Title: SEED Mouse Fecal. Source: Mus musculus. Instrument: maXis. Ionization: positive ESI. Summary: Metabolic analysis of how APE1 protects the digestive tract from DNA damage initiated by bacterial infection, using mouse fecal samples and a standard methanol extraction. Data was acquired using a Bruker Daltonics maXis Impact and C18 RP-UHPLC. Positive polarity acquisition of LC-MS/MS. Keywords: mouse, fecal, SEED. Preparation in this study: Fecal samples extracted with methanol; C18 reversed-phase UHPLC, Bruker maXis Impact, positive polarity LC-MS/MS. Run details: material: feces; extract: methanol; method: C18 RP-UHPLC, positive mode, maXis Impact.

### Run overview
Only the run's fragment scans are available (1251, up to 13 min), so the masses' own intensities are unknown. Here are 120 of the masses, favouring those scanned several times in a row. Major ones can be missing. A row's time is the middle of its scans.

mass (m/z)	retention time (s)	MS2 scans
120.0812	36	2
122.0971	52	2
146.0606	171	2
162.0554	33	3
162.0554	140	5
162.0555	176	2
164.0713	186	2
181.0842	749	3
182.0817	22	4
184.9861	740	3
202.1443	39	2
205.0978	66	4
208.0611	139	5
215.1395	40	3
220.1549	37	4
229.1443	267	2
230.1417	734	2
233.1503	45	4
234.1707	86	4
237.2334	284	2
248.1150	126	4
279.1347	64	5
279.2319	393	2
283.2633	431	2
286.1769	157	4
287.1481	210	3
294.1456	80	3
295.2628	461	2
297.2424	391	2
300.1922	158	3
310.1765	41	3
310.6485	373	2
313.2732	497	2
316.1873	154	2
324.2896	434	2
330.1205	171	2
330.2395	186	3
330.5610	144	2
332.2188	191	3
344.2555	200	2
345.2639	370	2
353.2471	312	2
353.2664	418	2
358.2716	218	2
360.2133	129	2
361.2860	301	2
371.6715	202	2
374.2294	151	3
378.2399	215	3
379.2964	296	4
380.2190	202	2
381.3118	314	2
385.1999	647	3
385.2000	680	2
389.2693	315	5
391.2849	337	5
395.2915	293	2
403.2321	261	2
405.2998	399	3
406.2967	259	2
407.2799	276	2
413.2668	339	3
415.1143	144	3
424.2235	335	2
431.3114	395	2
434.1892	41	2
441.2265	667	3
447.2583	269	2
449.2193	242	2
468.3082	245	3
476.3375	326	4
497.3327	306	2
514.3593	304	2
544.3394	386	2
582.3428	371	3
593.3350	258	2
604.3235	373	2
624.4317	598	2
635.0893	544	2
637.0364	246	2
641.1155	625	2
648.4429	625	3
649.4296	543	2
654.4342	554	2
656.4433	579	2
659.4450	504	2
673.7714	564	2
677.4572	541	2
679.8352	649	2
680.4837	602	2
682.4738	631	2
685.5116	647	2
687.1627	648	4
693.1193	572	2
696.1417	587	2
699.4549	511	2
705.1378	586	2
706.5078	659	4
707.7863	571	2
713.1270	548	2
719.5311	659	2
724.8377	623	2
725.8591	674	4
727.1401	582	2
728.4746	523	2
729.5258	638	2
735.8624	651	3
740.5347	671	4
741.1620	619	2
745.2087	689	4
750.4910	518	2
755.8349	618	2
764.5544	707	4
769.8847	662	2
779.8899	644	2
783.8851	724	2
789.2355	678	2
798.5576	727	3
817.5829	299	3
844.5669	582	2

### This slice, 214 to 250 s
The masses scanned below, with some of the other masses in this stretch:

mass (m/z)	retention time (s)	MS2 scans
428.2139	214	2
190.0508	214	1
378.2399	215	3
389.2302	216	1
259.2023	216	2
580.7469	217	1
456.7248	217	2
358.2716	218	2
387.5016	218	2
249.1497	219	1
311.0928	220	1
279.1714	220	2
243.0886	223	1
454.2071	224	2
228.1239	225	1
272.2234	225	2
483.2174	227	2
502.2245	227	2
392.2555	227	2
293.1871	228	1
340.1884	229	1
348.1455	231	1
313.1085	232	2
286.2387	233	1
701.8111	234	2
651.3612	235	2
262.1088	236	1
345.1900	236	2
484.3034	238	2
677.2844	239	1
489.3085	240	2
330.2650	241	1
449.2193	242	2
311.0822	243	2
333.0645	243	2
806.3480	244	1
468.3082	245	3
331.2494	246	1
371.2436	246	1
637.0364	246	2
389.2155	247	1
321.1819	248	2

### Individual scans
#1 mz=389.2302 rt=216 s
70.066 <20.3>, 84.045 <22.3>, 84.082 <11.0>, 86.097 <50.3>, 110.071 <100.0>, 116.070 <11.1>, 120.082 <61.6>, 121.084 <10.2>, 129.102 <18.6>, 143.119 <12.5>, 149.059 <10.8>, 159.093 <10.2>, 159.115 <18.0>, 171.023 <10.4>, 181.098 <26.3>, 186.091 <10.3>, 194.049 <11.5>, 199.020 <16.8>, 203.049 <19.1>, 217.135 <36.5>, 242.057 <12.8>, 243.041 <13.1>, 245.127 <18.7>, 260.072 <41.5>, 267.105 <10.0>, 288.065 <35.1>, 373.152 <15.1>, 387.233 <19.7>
Small ions: 143.119 C7H15N2O+, 120.082 C8H10N+, 116.070 C5H10NO2+, 86.097 C5H12N+, 84.082 C5H10N+, 84.045 C4H6NO+, 70.066 C4H8N+. Possible markers: 120.082 (phenylalanine immonium), 86.097 (leucine or isoleucine immonium), 84.045 (glutamate or glutamine fragment). Formula: undetermined. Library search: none.

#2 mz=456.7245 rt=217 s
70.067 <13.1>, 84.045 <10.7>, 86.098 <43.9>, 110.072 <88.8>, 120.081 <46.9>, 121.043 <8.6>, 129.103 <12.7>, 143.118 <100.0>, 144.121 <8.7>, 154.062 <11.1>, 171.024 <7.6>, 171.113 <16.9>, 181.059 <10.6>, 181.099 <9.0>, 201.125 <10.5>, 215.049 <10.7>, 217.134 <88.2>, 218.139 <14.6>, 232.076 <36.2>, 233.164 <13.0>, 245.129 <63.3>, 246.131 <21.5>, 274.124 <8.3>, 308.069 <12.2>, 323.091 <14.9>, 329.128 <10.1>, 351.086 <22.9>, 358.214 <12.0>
Small ions: 120.081 C8H10N+, 86.098 C5H12N+, 84.045 C4H6NO+. Possible markers: 120.081 (phenylalanine immonium), 86.098 (leucine or isoleucine immonium). Formula: undetermined. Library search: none.

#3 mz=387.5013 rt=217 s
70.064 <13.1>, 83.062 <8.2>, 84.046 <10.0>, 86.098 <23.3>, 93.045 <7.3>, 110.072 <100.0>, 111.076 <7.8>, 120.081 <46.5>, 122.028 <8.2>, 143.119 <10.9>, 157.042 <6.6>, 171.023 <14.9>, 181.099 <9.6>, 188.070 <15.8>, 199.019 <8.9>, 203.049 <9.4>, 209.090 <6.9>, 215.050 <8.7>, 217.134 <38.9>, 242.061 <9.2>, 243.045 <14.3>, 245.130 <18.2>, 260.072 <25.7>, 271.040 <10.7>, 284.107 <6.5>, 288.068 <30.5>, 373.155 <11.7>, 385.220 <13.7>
Small ions: 143.119 C7H15N2O+, 120.081 C8H10N+, 86.098 C5H12N+, 83.062 C4H7N2+, 70.064 C4H8N+. Possible markers: 120.081 (phenylalanine immonium), 86.098 (leucine or isoleucine immonium). Formula: undetermined. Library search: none.

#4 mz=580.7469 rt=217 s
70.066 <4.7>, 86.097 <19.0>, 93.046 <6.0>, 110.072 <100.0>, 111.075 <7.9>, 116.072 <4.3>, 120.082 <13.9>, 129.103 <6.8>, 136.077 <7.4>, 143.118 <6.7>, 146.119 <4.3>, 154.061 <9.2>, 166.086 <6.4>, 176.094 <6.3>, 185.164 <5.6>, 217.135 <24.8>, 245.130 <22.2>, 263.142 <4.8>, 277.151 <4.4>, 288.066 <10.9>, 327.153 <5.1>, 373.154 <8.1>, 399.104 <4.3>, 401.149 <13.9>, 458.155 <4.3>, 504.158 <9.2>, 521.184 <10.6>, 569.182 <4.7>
Small ions: 136.077 C8H10NO+, 129.103 C6H13N2O+, 120.082 C8H10N+, 86.097 C5H12N+. Possible markers: 86.097 (leucine or isoleucine immonium). Formula: undetermined. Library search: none.

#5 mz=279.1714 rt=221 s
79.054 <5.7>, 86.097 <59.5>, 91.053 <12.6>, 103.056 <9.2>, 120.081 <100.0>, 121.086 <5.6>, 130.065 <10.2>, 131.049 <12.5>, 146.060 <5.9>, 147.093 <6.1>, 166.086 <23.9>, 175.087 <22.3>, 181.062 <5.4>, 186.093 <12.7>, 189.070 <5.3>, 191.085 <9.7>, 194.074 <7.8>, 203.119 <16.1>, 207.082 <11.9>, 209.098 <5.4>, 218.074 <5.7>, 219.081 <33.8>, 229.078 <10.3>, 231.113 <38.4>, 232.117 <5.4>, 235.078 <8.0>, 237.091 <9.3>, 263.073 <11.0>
Ion formula C15H23N2O3+; adduct and structure open. Possibly formed in the source. Estimated probability 0.99.
Annotated peaks: 79.054 C6H7+; 86.097 C5H12N+; 120.081 C8H10N+; 130.065 C9H8N+; 131.049 C9H7O+; 146.060 C9H8NO+; 147.093 C9H11N2+; 166.086 C9H12NO2+; 175.087 C10H11N2O+; 181.062 C8H9N2O3+ loss of C7H14; 203.119 C12H15N2O+ loss of C3H8O2; 231.113 C13H15N2O2+

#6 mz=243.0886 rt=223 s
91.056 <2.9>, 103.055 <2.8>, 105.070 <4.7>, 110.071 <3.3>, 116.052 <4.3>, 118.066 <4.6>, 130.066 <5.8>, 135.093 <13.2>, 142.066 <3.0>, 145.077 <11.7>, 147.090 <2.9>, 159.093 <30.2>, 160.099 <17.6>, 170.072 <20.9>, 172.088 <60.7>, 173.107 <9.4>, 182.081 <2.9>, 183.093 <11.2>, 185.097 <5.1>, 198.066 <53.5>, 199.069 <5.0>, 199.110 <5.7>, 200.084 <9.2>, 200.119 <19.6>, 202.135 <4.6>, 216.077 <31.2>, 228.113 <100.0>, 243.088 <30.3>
Ion formula C12H11N4O2+; adduct and structure open. Estimated probability 0.98.
Annotated peaks: 105.070 C8H9+; 118.066 C8H8N+; 130.066 C9H8N+; 145.077 C9H9N2+ loss of C3H2N2O2; 159.093 C10H11N2+ loss of C2N2O2; 170.072 C10H8N3+ loss of C2H3NO2; 172.088 C10H10N3+ loss of C2HNO2; 198.066 C11H8N3O+ loss of CH3NO; 200.084 C11H10N3O+ loss of HNCO; 216.077 C11H10N3O2+ loss of HCN; 243.088 precursor

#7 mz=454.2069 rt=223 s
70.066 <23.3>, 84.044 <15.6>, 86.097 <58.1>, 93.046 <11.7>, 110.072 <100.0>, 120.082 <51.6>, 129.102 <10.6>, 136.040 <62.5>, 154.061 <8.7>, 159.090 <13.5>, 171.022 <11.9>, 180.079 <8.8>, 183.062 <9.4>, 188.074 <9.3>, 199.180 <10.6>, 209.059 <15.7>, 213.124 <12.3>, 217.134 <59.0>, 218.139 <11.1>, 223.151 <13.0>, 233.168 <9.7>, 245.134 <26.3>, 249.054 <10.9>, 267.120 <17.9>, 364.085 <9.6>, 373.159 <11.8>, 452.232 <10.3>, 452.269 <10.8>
Small ions: 120.082 C8H10N+, 86.097 C5H12N+, 70.066 C4H8N+. Possible markers: 120.082 (phenylalanine immonium), 86.097 (leucine or isoleucine immonium), 70.066 (proline immonium). Formula: undetermined. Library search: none.

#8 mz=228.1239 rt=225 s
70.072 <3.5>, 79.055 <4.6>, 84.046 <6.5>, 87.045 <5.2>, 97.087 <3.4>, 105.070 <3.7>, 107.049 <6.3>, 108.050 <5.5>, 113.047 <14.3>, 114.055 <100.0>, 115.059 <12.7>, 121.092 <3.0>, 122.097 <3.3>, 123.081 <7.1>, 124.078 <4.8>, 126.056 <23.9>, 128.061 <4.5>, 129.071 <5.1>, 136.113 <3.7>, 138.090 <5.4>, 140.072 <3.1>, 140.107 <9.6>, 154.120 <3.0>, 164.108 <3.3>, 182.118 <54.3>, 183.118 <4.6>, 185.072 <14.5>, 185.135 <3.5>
Likely formula C11H17NO4 ([M+H]+, ion C11H18NO4+). Estimated probability 0.91.
Ranked candidates for C11H17NO4 [M+H]+: CCC(C)C(C(=O)O)n1c(O)cc(C)c1O (in silico) (19%); none of these (81%)
Annotated peaks: 79.055 C6H7+; 87.045 C4H7O2+; 107.049 C7H7O+; 114.055 C5H8NO2+; 123.081 C8H11O+; 126.056 C6H8NO2+; 129.071 C10H9+; 140.107 C8H14NO+ loss of C3H4O3; 182.118 C10H16NO2+ loss of CH2O2

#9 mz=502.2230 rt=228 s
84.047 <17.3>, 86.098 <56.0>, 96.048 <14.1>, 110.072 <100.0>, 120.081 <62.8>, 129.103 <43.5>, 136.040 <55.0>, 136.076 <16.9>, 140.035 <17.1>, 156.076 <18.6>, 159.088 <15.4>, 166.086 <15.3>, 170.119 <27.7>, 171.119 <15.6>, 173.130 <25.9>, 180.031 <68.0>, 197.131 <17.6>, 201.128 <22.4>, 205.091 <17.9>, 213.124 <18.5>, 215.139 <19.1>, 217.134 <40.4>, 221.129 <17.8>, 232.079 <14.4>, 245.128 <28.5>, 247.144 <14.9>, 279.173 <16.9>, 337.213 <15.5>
Small ions: 170.119 C9H16NO2+, 140.035 C6H6NO3+, 120.081 C8H10N+, 86.098 C5H12N+. Possible markers: 120.081 (phenylalanine immonium), 86.098 (leucine or isoleucine immonium). Formula: undetermined. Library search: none.

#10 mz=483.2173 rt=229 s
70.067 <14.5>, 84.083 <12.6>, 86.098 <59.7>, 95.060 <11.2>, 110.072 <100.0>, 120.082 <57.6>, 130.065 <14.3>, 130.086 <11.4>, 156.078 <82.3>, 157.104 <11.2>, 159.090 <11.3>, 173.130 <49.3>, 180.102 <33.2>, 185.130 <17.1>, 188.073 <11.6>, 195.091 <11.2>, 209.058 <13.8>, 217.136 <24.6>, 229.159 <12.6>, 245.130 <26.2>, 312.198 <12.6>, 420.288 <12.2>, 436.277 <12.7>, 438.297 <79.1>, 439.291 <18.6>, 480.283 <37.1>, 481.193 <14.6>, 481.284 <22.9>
Small ions: 130.065 C9H8N+, 120.082 C8H10N+, 86.098 C5H12N+. Possible markers: 120.082 (phenylalanine immonium), 86.098 (leucine or isoleucine immonium). Formula: undetermined. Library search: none.

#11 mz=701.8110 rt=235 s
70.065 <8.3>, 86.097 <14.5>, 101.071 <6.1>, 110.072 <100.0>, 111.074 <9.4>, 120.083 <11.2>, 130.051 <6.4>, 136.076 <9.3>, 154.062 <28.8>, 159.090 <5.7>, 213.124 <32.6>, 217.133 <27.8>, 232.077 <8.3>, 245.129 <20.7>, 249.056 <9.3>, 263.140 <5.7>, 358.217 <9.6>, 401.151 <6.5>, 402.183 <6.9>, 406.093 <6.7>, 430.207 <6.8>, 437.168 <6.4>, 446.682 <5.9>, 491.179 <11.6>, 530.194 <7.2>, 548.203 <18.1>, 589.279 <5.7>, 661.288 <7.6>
Small ions: 130.051 C5H8NO3+, 101.071 C4H9N2O+, 86.097 C5H12N+, 70.065 C4H8N+. Formula: undetermined. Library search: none.

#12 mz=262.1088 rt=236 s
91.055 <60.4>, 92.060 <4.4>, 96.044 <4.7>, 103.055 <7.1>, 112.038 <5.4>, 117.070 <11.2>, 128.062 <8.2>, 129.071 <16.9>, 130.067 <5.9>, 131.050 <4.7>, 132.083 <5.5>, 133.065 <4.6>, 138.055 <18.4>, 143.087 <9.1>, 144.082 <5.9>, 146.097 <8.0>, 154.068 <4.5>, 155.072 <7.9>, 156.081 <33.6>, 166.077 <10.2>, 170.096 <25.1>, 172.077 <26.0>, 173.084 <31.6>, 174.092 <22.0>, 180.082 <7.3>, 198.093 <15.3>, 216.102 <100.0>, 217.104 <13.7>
Likely formula C14H15NO4 ([M+H]+, ion C14H16NO4+). Estimated probability 0.90.
Annotated peaks: 91.055 C7H7+; 96.044 C5H6NO+; 103.055 C8H7+; 117.070 C9H9+; 129.071 C10H9+; 131.050 C9H7O+; 133.065 C9H9O+; 138.055 C7H8NO2+; 143.087 C11H11+; 144.082 C10H10N+; 146.097 C10H12N+; 155.072 C8H11O3+; 156.081 C11H10N+; 166.077 C13H10+•; 170.096 C12H12N+ loss of C2H4O4; 172.077 C11H10NO+ loss of C3H6O3; 173.084 C11H11NO+•; 174.092 C11H12NO+ loss of C3H4O3; 180.082 C13H10N+; 198.093 C13H12NO+ loss of CH2O2 + H2O; 216.102 C13H14NO2+ loss of CH2O2

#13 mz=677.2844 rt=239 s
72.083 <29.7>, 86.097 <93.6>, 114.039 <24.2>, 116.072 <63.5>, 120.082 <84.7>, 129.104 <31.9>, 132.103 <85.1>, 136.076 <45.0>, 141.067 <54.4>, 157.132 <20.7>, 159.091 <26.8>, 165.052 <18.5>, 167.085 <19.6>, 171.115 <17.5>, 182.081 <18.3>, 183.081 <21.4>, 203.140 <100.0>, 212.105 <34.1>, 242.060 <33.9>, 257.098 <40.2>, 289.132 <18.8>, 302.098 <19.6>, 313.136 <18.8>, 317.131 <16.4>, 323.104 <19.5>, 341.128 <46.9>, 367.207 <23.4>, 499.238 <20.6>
Small ions: 120.082 C8H10N+, 116.072 C5H10NO2+, 86.097 C5H12N+. Possible markers: 120.082 (phenylalanine immonium). Formula: undetermined. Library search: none.

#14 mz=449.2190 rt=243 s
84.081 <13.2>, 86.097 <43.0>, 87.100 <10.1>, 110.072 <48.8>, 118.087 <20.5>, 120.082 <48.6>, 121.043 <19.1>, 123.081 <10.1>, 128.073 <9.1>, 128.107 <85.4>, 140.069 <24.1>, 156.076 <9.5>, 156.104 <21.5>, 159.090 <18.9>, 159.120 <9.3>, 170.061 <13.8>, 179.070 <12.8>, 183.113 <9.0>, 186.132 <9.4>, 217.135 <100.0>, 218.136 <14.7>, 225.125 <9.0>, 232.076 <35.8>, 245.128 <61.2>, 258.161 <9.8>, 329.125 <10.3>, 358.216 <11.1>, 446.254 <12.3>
Small ions: 156.104 C8H14NO2+, 120.082 C8H10N+, 118.087 C5H12NO2+, 86.097 C5H12N+, 84.081 C5H10N+. Possible markers: 120.082 (phenylalanine immonium), 86.097 (leucine or isoleucine immonium). Tentative formulas, best first: C25H29N4O4+, score 0.16. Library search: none.

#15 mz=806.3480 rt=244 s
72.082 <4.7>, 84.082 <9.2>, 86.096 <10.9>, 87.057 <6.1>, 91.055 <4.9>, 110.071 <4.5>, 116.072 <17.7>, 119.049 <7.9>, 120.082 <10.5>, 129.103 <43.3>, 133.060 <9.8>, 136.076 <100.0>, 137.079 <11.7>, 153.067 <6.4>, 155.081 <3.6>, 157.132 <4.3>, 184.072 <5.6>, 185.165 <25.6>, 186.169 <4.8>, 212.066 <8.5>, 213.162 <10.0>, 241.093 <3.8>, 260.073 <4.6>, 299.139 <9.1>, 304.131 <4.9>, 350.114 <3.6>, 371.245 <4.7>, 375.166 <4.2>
Small ions: 120.082 C8H10N+, 116.072 C5H10NO2+, 87.057 C3H7N2O+, 86.096 C5H12N+, 84.082 C5H10N+. Formula: undetermined. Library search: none.

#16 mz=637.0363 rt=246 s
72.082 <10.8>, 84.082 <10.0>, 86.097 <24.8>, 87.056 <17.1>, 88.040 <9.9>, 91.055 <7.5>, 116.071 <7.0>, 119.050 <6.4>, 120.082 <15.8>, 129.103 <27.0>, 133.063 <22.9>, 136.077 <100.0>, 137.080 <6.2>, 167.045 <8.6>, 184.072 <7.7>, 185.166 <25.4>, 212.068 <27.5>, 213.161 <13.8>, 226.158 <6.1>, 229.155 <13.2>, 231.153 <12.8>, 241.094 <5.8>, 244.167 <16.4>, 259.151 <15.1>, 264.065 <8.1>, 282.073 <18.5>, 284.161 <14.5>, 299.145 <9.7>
Small ions: 120.082 C8H10N+, 116.071 C5H10NO2+, 91.055 C7H7+, 88.040 C3H6NO2+, 87.056 C3H7N2O+, 86.097 C5H12N+, 84.082 C5H10N+, 72.082 C4H10N+. Possible markers: 120.082 (phenylalanine immonium). Formula: undetermined. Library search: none.

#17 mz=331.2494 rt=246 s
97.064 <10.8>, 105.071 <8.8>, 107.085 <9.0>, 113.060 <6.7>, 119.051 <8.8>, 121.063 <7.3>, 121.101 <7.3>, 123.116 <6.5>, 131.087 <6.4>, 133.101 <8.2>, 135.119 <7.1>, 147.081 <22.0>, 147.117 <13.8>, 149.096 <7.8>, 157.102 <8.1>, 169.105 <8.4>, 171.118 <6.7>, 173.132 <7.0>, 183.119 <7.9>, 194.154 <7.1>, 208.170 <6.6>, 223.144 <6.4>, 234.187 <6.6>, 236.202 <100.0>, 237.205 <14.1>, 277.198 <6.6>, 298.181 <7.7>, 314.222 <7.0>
Tentative formulas, best first: C19H31N4O+, score 0.62. The first would be C19H30N4O as [M+H]+. Under C19H31N4O+: peaks explained: 314.222 C19H28N3O+, 236.202 C15H26NO+, 234.187 C15H24NO+, 208.170 C13H22NO+, 194.154 C12H20NO+, 173.132 C13H17+, 171.118 C13H15+, 157.102 C12H13+, 149.096 C10H13O+, 147.117 C11H15+, 147.081 C10H11O+, 133.101 C10H13+, 131.087 C10H11+, 123.116 C9H15+, 121.101 C9H13+, 119.051 C8H7O+, 107.085 C8H11+, 105.071 C8H9+, 97.064 C6H9O+. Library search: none.

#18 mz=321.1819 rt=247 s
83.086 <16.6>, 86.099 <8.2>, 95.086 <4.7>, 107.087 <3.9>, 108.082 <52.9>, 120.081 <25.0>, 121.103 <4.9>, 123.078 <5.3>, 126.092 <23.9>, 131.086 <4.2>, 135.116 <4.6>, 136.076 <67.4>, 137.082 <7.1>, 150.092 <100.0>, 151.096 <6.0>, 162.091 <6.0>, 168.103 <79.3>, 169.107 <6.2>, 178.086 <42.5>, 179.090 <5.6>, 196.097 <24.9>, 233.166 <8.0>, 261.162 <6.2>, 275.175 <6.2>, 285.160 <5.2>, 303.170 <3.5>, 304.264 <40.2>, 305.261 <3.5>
Likely formula C17H24N2O4 ([M+H]+, ion C17H25N2O4+). Estimated probability 0.87.
Annotated peaks: 83.086 C6H11+; 95.086 C7H11+; 108.082 C7H10N+; 120.081 C8H10N+; 121.103 C9H13+; 126.092 C7H12NO+; 131.086 C10H11+; 136.076 C8H10NO+; 150.092 C9H12NO+; 162.091 C10H12NO+; 168.103 C9H14NO2+; 178.086 C10H12NO2+; 196.097 C10H14NO3+; 233.166 C14H21N2O+ loss of C3H4O3; 261.162 C15H21N2O2+ loss of C2H4O2; 275.175 C16H23N2O2+ loss of CH2O2; 285.160 C17H21N2O2+ loss of 2 H2O

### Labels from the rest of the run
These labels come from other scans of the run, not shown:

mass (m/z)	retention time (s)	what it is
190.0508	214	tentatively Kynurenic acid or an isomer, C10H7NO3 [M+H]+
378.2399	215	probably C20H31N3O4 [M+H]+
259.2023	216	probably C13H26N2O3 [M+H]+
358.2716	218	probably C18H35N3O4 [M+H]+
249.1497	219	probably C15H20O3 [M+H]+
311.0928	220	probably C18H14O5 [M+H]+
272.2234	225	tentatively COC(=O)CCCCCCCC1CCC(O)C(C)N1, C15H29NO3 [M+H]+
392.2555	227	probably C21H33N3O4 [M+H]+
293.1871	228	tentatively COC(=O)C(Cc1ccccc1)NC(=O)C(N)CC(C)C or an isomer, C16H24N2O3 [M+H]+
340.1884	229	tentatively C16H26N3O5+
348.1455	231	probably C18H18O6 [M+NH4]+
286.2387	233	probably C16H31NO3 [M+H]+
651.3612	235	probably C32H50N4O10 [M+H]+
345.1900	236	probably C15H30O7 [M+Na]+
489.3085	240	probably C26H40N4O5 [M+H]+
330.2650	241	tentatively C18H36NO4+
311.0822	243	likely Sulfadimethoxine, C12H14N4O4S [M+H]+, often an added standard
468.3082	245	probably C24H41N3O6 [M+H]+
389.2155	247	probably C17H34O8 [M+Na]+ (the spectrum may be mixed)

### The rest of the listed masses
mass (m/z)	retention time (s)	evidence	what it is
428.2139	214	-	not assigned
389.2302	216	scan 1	not assigned
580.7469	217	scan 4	not assigned
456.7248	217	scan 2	not assigned
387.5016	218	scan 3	not assigned
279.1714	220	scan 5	C15H23N2O3+
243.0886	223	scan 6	C12H11N4O2+
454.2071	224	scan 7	not assigned
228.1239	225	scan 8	probably C11H17NO4 [M+H]+
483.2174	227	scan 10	not assigned
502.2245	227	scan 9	not assigned
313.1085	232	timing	probably [M+H-H2O]+ of the molecule that gives 348.1455 (C18H18O6)
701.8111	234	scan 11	not assigned
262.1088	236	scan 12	probably C14H15NO4 [M+H]+
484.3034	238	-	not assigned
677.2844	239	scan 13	not assigned
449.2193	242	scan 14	not assigned
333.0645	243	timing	probably [M+Na]+ of the molecule that gives 311.0822 (likely Sulfadimethoxine), often an added standard
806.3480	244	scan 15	not assigned
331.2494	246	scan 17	not assigned
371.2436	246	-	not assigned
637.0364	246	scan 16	not assigned
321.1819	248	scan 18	probably C17H24N2O4 [M+H]+

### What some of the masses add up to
- At 231 s, 2 masses probably come from one molecule, C18H18O6: 348.1455 [M+NH4]+ and 313.1085 [M+H-H2O]+.
- At 243 s, 2 masses probably come from one molecule, likely Sulfadimethoxine (C12H14N4O4S), often an added standard: 311.0822 [M+H]+ and 333.0645 [M+Na]+.